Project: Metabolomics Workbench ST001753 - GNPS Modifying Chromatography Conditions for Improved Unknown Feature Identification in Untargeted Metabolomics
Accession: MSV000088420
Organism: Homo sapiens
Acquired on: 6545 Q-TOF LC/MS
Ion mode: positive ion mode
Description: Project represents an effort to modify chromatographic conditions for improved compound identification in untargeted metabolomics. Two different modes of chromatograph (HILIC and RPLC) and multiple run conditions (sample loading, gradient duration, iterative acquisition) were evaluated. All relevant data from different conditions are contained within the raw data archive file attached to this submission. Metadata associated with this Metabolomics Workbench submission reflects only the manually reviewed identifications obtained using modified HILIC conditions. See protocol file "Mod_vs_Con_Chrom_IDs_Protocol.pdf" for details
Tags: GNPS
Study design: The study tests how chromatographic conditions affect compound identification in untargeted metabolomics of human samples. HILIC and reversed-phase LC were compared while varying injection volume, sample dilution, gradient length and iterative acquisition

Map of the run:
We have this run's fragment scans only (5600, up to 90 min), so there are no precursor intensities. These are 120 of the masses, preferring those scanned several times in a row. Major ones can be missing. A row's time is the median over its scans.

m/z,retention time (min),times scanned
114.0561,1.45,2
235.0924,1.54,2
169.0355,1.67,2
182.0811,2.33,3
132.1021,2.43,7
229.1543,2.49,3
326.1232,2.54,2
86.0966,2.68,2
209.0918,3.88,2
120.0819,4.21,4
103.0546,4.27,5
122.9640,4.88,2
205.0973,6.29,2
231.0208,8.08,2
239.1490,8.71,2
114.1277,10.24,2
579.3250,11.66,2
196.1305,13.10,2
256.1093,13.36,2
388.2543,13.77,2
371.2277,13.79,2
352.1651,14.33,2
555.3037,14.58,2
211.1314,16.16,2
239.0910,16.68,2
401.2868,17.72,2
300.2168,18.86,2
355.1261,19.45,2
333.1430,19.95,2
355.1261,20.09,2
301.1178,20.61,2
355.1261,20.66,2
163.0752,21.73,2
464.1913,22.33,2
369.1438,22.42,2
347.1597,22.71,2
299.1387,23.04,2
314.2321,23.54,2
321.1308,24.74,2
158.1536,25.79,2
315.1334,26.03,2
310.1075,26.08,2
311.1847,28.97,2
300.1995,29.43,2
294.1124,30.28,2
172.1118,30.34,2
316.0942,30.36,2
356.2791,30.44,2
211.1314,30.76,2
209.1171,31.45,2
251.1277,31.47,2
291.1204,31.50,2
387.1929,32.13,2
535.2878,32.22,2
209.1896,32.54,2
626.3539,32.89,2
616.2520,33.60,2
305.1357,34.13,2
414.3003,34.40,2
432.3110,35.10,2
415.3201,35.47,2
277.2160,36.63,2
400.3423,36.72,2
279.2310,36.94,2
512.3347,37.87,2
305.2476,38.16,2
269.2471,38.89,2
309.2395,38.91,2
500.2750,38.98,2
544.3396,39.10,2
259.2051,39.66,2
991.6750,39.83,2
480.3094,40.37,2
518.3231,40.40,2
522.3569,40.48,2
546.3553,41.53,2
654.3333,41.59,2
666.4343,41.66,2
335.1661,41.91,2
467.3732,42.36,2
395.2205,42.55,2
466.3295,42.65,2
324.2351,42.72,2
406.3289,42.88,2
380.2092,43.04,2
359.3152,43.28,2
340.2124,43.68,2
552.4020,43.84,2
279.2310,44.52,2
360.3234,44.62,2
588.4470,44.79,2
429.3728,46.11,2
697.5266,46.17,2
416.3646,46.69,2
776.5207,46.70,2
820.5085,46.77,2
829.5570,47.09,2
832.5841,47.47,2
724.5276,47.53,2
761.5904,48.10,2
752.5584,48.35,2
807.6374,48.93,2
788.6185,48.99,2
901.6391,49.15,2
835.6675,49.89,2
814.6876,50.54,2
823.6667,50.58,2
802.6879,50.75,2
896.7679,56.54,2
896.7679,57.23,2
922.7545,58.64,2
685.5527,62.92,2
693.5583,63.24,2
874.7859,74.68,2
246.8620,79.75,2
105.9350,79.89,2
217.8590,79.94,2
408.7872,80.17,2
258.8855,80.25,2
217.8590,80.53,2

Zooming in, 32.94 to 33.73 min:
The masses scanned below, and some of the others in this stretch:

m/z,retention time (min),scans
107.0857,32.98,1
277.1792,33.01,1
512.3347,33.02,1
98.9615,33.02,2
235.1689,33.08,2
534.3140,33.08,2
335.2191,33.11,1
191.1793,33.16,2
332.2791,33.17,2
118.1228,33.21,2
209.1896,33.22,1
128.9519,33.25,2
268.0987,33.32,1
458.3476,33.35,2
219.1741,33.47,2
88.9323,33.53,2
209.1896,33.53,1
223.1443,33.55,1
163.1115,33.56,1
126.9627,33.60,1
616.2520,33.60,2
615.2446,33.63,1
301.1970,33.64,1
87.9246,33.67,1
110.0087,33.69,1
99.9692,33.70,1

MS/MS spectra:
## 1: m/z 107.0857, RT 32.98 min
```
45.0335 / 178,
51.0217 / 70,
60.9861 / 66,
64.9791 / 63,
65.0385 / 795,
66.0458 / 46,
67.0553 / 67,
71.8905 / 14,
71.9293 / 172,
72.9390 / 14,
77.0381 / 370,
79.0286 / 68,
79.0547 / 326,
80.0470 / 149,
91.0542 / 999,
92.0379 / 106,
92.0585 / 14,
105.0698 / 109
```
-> Composition C8H11+; not identified further.
Fragment ions: 51.0217 C4H3+ loss of C4H8 | 65.0385 C5H5+ loss of C3H6 | 67.0553 C5H7+ loss of C3H4 | 77.0381 C6H5+ loss of C2H6 | 79.0547 C6H7+ loss of C2H4 | 91.0542 C7H7+ loss of CH4

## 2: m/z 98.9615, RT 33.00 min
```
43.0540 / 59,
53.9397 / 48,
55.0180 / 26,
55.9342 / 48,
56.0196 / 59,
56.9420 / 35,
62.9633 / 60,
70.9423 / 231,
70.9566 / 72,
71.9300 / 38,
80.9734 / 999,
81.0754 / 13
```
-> Likely inorganic or metal-containing ion.

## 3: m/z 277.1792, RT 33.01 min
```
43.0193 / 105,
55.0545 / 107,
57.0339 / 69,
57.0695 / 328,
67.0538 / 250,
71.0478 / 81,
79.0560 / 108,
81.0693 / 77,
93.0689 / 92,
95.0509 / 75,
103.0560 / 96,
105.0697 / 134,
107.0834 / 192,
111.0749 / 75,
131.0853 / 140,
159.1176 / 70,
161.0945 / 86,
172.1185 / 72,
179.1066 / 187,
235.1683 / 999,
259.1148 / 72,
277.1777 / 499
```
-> C17H25O3+; most likely C17H24O3 as [M+H]+. No structure assigned.
Fragment ions: 55.0545 C4H7+ | 57.0339 C3H5O+ | 57.0695 C4H9+ | 67.0538 C5H7+ | 71.0478 C4H7O+ | 81.0693 C6H9+ | 93.0689 C7H9+ | 105.0697 C8H9+ | 131.0853 C10H11+ | 159.1176 C12H15+ | 179.1066 C11H15O2+ loss of C6H10O | 235.1683 C15H23O2+ loss of C2H2O | 277.1777 C17H25O3+ (precursor)

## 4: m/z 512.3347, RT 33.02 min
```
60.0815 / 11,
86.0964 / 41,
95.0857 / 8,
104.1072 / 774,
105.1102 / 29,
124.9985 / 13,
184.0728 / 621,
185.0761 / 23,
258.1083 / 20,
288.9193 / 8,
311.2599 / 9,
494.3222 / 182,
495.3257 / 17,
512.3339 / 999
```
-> A weak lead: LPC 16:0;O, C24H50NO8P, [M+H]+. Another ion of the same compound would help confirm this.
Fragment ions: 86.0964 C5H12N+ | 104.1072 C5H14NO+ | 184.0728 C5H15NO4P+ | 494.3222 C24H49NO7P+ loss of H2O | 512.3339 C24H51NO8P+ (precursor)

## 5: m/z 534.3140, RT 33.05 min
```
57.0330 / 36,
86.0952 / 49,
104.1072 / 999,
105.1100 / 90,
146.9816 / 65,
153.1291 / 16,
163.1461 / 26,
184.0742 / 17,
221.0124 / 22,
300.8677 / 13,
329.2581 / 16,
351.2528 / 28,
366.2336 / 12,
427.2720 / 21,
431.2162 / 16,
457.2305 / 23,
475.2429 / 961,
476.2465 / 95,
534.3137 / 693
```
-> Elutes with scan 4, and together they fit one molecule, C24H50NO8P, as [M+H]+ there and [M+Na]+ here. A weak lead: LPC 16:0;O, C24H50NO8P, [M+Na]+.
Fragment ions: 86.0952 C5H12N+ | 104.1072 C5H14NO+ | 146.9816 C2H5NaO4P+ | 475.2429 C21H41NaO8P+ loss of C3H9N | 534.3137 C24H50NNaO8P+ (precursor)

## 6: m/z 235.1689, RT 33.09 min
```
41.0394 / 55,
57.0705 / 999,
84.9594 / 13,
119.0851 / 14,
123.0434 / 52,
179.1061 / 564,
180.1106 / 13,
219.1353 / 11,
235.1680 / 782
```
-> Likely 3,5-Ditert-butyl-4-hydroxybenzaldehyde, CC(C)(C)c1cc(C=O)cc(C(C)(C)C)c1O (C15H22O2, [M+H]+).
Chance of each structure for C15H22O2 [M+H]+: 3,5-Ditert-butyl-4-hydroxybenzaldehyde, CC(C)(C)c1cc(C=O)cc(C(C)(C)C)c1O, p=88% | 3,5-Di-tert-butylsalicylaldehyde, CC(C)(C)c1cc(C=O)c(O)c(C(C)(C)C)c1, p=6% | other, p=6%
Fragment ions: 41.0394 C3H5+ | 57.0705 C4H9+ (*C(C)(C)C) | 123.0434 C7H7O2+ | 179.1061 C11H15O2+ (*c1cc(C=O)cc(C(C)(C)C)c1O) | 235.1680 C15H23O2+ (precursor)

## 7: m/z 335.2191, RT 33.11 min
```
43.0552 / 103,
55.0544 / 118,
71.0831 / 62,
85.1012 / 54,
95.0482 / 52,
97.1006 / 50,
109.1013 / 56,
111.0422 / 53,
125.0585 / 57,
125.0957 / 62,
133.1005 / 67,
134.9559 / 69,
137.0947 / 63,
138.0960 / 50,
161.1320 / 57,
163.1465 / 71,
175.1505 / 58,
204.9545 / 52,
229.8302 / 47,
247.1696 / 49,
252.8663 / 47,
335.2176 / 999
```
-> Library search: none. Formula: undetermined. Low-mass fragments fit 161.1320 C12H17+, 109.1013 C8H13+, 97.1006 C7H13+, 85.1012 C6H13+, 55.0544 C4H7+, 43.0552 C3H7+.

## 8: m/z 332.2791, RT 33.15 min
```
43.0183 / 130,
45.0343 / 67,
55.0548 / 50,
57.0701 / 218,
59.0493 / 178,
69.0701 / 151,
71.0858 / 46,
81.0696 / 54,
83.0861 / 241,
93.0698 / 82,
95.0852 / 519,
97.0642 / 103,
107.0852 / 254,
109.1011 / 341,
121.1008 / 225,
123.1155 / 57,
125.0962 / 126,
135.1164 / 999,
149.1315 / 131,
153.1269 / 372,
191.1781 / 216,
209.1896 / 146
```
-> C18H38NO4+; most likely C18H34O4 as [M+NH4]+. No structure assigned.
Chance of each structure for C18H34O4 [M+NH4]+: CC(C)CC(C)(C#CC(C)(CC(C)C)OCCO)OCCO, p=29% | other, p=71%
Fragment ions: 43.0183 C2H3O+ | 45.0343 C2H5O+ | 55.0548 C4H7+ | 57.0701 C4H9+ | 59.0493 C3H7O+ | 69.0701 C5H9+ | 71.0858 C5H11+ | 81.0696 C6H9+ | 83.0861 C6H11+ | 93.0698 C7H9+ | 95.0852 C7H11+ | 97.0642 C6H9O+ | 107.0852 C8H11+ | 109.1011 C8H13+ | 121.1008 C9H13+ | 123.1155 C9H15+ | 125.0962 C8H13O+ | 135.1164 C10H15+ | 149.1315 C11H17+ | 153.1269 C10H17O+

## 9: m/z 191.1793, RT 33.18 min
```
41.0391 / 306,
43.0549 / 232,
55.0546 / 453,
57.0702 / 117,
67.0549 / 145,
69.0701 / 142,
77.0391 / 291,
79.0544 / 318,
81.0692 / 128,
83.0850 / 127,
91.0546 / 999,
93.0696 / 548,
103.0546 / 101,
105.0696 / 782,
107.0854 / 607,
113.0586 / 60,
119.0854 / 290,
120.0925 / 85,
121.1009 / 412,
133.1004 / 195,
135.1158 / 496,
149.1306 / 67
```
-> Composition C14H23+; not identified further. May be an in-source fragment.
Fragment ions: 41.0391 C3H5+ | 43.0549 C3H7+ | 55.0546 C4H7+ | 57.0702 C4H9+ | 67.0549 C5H7+ | 69.0701 C5H9+ | 77.0391 C6H5+ | 79.0544 C6H7+ | 81.0692 C6H9+ | 83.0850 C6H11+ | 91.0546 C7H7+ | 93.0696 C7H9+ loss of C7H14 | 105.0696 C8H9+ loss of C6H14 | 107.0854 C8H11+ loss of C6H12 | 119.0854 C9H11+ loss of C5H12 | 121.1009 C9H13+ loss of C5H10 | 133.1004 C10H13+ loss of C4H10 | 135.1158 C10H15+ loss of C4H8

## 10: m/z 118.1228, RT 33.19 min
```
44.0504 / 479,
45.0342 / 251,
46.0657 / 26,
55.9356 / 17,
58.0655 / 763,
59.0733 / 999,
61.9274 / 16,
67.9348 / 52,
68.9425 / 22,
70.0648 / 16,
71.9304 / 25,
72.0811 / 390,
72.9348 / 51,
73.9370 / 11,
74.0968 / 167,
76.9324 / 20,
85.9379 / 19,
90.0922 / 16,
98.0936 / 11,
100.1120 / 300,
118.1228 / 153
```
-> Likely N,N-Diethylethanolamine, CCN(CC)CCO (C6H15NO, [M+H]+). Likely class: Organonitrogen compounds.
Chance of each structure for C6H15NO [M+H]+: N,N-Diethylethanolamine, CCN(CC)CCO, p=80% | other, p=20%
Fragment ions: 44.0504 C2H6N+ loss of C4H10O | 45.0342 C2H5O+ loss of C4H11N | 58.0655 C3H8N+ loss of C3H8O | 72.0811 C4H10N+ loss of C2H6O | 74.0968 C4H12N+ loss of C2H4O | 100.1120 C6H14N+ loss of H2O | 118.1228 C6H16NO+ (precursor)

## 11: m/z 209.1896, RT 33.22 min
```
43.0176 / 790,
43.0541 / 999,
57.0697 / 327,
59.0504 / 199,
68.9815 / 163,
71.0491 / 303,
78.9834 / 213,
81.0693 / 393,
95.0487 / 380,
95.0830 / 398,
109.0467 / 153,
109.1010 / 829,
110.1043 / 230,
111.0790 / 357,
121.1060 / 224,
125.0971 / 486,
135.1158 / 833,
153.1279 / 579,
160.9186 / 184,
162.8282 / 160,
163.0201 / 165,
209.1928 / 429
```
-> Composition C14H25O+; not identified further.
Fragment ions: 43.0176 C2H3O+ | 43.0541 C3H7+ | 57.0697 C4H9+ | 71.0491 C4H7O+ | 81.0693 C6H9+ | 95.0487 C6H7O+ | 109.1010 C8H13+ | 125.0971 C8H13O+ loss of C6H12 | 135.1158 C10H15+ loss of C4H10O | 153.1279 C10H17O+ loss of C4H8

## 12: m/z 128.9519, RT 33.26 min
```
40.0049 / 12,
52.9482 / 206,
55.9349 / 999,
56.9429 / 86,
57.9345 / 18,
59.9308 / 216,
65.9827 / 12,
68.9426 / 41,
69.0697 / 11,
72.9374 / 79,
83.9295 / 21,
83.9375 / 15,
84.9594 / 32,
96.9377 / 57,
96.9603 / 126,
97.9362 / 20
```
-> Likely inorganic or metal-containing ion.

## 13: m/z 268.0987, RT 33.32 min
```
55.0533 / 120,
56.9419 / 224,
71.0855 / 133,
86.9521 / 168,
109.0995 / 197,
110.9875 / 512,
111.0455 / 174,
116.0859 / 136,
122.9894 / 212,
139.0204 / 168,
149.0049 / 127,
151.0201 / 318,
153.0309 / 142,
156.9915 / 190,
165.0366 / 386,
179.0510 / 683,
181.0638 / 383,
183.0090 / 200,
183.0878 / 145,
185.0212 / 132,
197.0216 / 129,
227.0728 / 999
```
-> Likely iron adduct ion: FeC12H22NO2+. This scan alone may not settle the call.

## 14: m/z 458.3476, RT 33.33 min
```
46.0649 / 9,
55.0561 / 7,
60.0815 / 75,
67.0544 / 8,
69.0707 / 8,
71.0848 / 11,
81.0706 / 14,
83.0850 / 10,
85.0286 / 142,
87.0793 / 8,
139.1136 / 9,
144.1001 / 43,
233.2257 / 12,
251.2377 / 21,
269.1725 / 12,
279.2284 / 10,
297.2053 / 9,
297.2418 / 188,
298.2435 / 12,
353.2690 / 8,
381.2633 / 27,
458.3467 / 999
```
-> acylcarnitine; CAR 18:1;O2; C25H47NO6; [M+H]+.
Fragment ions: 46.0649 C2H8N+ | 60.0815 C3H10N+ | 67.0544 C5H7+ | 71.0848 C5H11+ | 81.0706 C6H9+ | 83.0850 C6H11+ | 85.0286 C4H5O2+ | 87.0793 C5H11O+ | 233.2257 C17H29+ | 251.2377 C17H31O+ | 269.1725 C15H25O4+ | 297.2053 C17H29O4+ | 297.2418 C18H33O3+ | 353.2690 C21H37O4+ | 381.2633 C22H37O5+ | 458.3467 C25H48NO6+ (precursor)

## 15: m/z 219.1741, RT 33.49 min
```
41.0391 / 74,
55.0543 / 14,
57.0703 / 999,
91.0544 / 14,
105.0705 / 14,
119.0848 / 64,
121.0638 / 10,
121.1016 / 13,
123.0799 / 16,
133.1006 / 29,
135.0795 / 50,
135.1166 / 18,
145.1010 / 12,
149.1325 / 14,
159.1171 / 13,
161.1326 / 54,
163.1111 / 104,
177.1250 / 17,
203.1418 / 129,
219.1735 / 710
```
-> Composition C15H23O+; not identified further.
Chance of each structure for C15H22O [M+H]+: C=C1C=C(C(C)(C)C)C(=O)C(C(C)(C)C)=C1, p=9% | 3,5-Di-tert-butylbenzaldehyde, CC(C)(C)c1cc(C=O)cc(C(C)(C)C)c1, p=5% | other, p=86%
Fragment ions: 41.0391 C3H5+ | 57.0703 C4H9+ | 119.0848 C9H11+ | 135.0795 C9H11O+ loss of C6H12 | 161.1326 C12H17+ loss of C3H6O | 163.1111 C11H15O+ loss of C4H8 | 203.1418 C14H19O+ loss of CH4 | 219.1735 C15H23O+ (precursor)

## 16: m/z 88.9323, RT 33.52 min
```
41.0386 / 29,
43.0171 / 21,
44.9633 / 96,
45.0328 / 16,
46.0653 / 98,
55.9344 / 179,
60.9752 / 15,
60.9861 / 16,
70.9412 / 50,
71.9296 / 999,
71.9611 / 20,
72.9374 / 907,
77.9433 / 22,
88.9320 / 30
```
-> Likely inorganic or metal-containing ion.

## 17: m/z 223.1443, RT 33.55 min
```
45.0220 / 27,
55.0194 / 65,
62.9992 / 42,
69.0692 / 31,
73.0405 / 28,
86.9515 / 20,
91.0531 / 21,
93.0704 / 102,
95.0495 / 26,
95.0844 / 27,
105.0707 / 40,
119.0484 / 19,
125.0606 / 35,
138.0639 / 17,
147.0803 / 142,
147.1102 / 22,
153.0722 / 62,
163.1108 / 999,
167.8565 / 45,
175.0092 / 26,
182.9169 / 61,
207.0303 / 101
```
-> Best ion formula, uncertain: C12H19N2O2+.
Fragment ions: 93.0704 C7H9+ | 147.0803 C10H11O+ loss of C2H8N2O | 163.1108 C11H15O+ loss of CH4N2O

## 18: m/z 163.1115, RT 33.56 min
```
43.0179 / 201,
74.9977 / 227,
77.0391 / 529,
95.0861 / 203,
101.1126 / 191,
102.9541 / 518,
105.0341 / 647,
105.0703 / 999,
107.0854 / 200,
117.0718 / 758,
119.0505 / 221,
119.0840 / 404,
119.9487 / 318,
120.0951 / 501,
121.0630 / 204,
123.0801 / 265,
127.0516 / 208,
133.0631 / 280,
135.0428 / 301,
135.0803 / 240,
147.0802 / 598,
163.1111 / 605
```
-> C11H15O+; most likely C11H14O as [M+H]+. No structure assigned.

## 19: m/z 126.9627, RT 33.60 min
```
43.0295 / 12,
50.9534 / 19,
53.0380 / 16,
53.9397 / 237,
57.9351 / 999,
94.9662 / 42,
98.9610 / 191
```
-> Likely inorganic or metal-containing ion.

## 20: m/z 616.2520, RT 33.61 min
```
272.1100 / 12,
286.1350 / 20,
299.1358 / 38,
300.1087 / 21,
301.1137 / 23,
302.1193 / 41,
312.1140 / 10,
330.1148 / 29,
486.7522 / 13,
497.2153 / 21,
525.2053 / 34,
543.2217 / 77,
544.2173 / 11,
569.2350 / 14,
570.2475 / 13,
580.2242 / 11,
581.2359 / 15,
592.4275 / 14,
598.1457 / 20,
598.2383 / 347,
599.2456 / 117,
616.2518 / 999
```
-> Best ion formula, uncertain: C33H35N4O8+. What was isolated is the M+1 isotope of that ion.

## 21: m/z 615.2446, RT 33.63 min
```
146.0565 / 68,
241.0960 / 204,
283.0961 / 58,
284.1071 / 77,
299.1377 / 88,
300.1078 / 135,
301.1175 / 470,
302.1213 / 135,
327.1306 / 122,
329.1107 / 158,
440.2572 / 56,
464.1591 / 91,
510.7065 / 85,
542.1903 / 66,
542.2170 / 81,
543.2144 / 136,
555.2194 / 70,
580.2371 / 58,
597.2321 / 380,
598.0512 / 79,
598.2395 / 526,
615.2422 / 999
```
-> C33H35N4O8+; most likely C33H34N4O8 as [M+H]+. No structure assigned.
Fragment ions: 146.0565 C4H8N3O3+ | 241.0960 C14H13N2O2+ | 299.1377 C17H19N2O3+ | 300.1078 C13H18NO7+ | 301.1175 C16H17N2O4+ | 327.1306 C13H19N4O6+ | 440.2572 C30H34NO2+ | 464.1591 C28H22N3O4+ | 542.1903 C30H28N3O7+ loss of C3H7NO | 542.2170 C32H32NO7+ loss of CH3N3O | 543.2144 C31H31N2O7+ loss of C2H4N2O | 555.2194 C31H31N4O6+ loss of C2H4O2 | 597.2321 C33H33N4O7+ loss of H2O | 615.2422 C33H35N4O8+ (precursor)

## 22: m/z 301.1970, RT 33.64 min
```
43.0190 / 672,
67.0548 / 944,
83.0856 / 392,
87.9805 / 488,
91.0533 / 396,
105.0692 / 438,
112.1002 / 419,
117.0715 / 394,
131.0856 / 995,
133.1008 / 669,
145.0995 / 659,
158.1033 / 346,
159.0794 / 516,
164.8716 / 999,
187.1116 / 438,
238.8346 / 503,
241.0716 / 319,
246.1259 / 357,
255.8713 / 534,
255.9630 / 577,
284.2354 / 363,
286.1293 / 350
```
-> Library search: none. Formula: undetermined. Low-mass fragments fit 133.1008 C10H13+, 131.0856 C10H11+, 83.0856 C6H11+, 67.0548 C5H7+, 43.0190 C2H3O+.

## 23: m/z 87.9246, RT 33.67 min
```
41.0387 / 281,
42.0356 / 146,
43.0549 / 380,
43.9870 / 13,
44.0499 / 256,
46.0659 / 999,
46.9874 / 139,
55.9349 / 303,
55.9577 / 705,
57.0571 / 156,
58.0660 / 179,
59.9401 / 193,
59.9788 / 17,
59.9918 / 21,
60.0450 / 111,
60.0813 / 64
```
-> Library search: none. Formula: undetermined.

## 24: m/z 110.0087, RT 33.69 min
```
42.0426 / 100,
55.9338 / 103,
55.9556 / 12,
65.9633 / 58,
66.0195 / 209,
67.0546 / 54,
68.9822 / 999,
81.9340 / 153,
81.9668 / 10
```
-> Likely inorganic or metal-containing ion.

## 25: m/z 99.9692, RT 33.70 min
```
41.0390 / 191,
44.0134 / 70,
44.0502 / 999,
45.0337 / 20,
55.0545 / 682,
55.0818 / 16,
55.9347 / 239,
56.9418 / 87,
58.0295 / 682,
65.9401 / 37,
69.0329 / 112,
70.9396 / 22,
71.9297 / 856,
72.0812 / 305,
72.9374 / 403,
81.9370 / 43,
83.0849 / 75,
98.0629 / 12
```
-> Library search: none. Formula: undetermined.

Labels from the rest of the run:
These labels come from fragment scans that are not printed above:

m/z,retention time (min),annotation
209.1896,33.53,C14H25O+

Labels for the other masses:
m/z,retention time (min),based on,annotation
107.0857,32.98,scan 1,C8H11+
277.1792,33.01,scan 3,probably C17H24O3 [M+H]+
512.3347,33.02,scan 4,"tentatively LPC 16:0;O, C24H50NO8P [M+H]+"
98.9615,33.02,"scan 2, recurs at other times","probably an inorganic or metal-containing ion (perhaps background, or a peak's tail)"
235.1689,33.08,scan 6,"likely 3,5-Ditert-butyl-4-hydroxybenzaldehyde, C15H22O2 [M+H]+, usually a lab contaminant"
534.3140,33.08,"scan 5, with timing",probably [M+Na]+ of the molecule that gives 512.3347 (tentatively LPC 16:0;O)
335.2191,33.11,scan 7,no label
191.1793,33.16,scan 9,C14H23+
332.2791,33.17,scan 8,probably C18H34O4 [M+NH4]+
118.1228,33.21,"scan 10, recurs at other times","likely N,N-Diethylethanolamine, C6H15NO [M+H]+, usually a lab contaminant (perhaps background, or a peak's tail)"
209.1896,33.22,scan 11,C14H25O+
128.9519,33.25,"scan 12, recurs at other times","probably an inorganic or metal-containing ion (perhaps background, or a peak's tail)"
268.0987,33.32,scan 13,probably an iron adduct ion
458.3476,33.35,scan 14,"CAR 18:1;O2, C25H47NO6 [M+H]+"
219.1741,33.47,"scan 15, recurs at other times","C15H23O+ (perhaps background, or a peak's tail)"
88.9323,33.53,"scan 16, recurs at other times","probably an inorganic or metal-containing ion (perhaps background, or a peak's tail)"
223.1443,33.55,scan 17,tentatively C12H19N2O2+
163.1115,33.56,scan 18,probably C11H14O [M+H]+
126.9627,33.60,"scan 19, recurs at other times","probably an inorganic or metal-containing ion (perhaps background, or a peak's tail)"
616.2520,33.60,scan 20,perhaps an isotope peak of C33H35N4O8+
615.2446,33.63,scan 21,probably C33H34N4O8 [M+H]+
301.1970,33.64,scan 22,no label
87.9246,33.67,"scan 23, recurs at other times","no label (perhaps background, or a peak's tail)"
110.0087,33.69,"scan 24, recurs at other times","probably an inorganic or metal-containing ion (perhaps background, or a peak's tail)"
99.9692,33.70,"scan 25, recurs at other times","no label (perhaps background, or a peak's tail)"

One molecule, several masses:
- At 33.02 min, 2 masses probably come from one molecule, tentatively LPC 16:0;O (C24H50NO8P): 512.3347 [M+H]+ and 534.3140 [M+Na]+.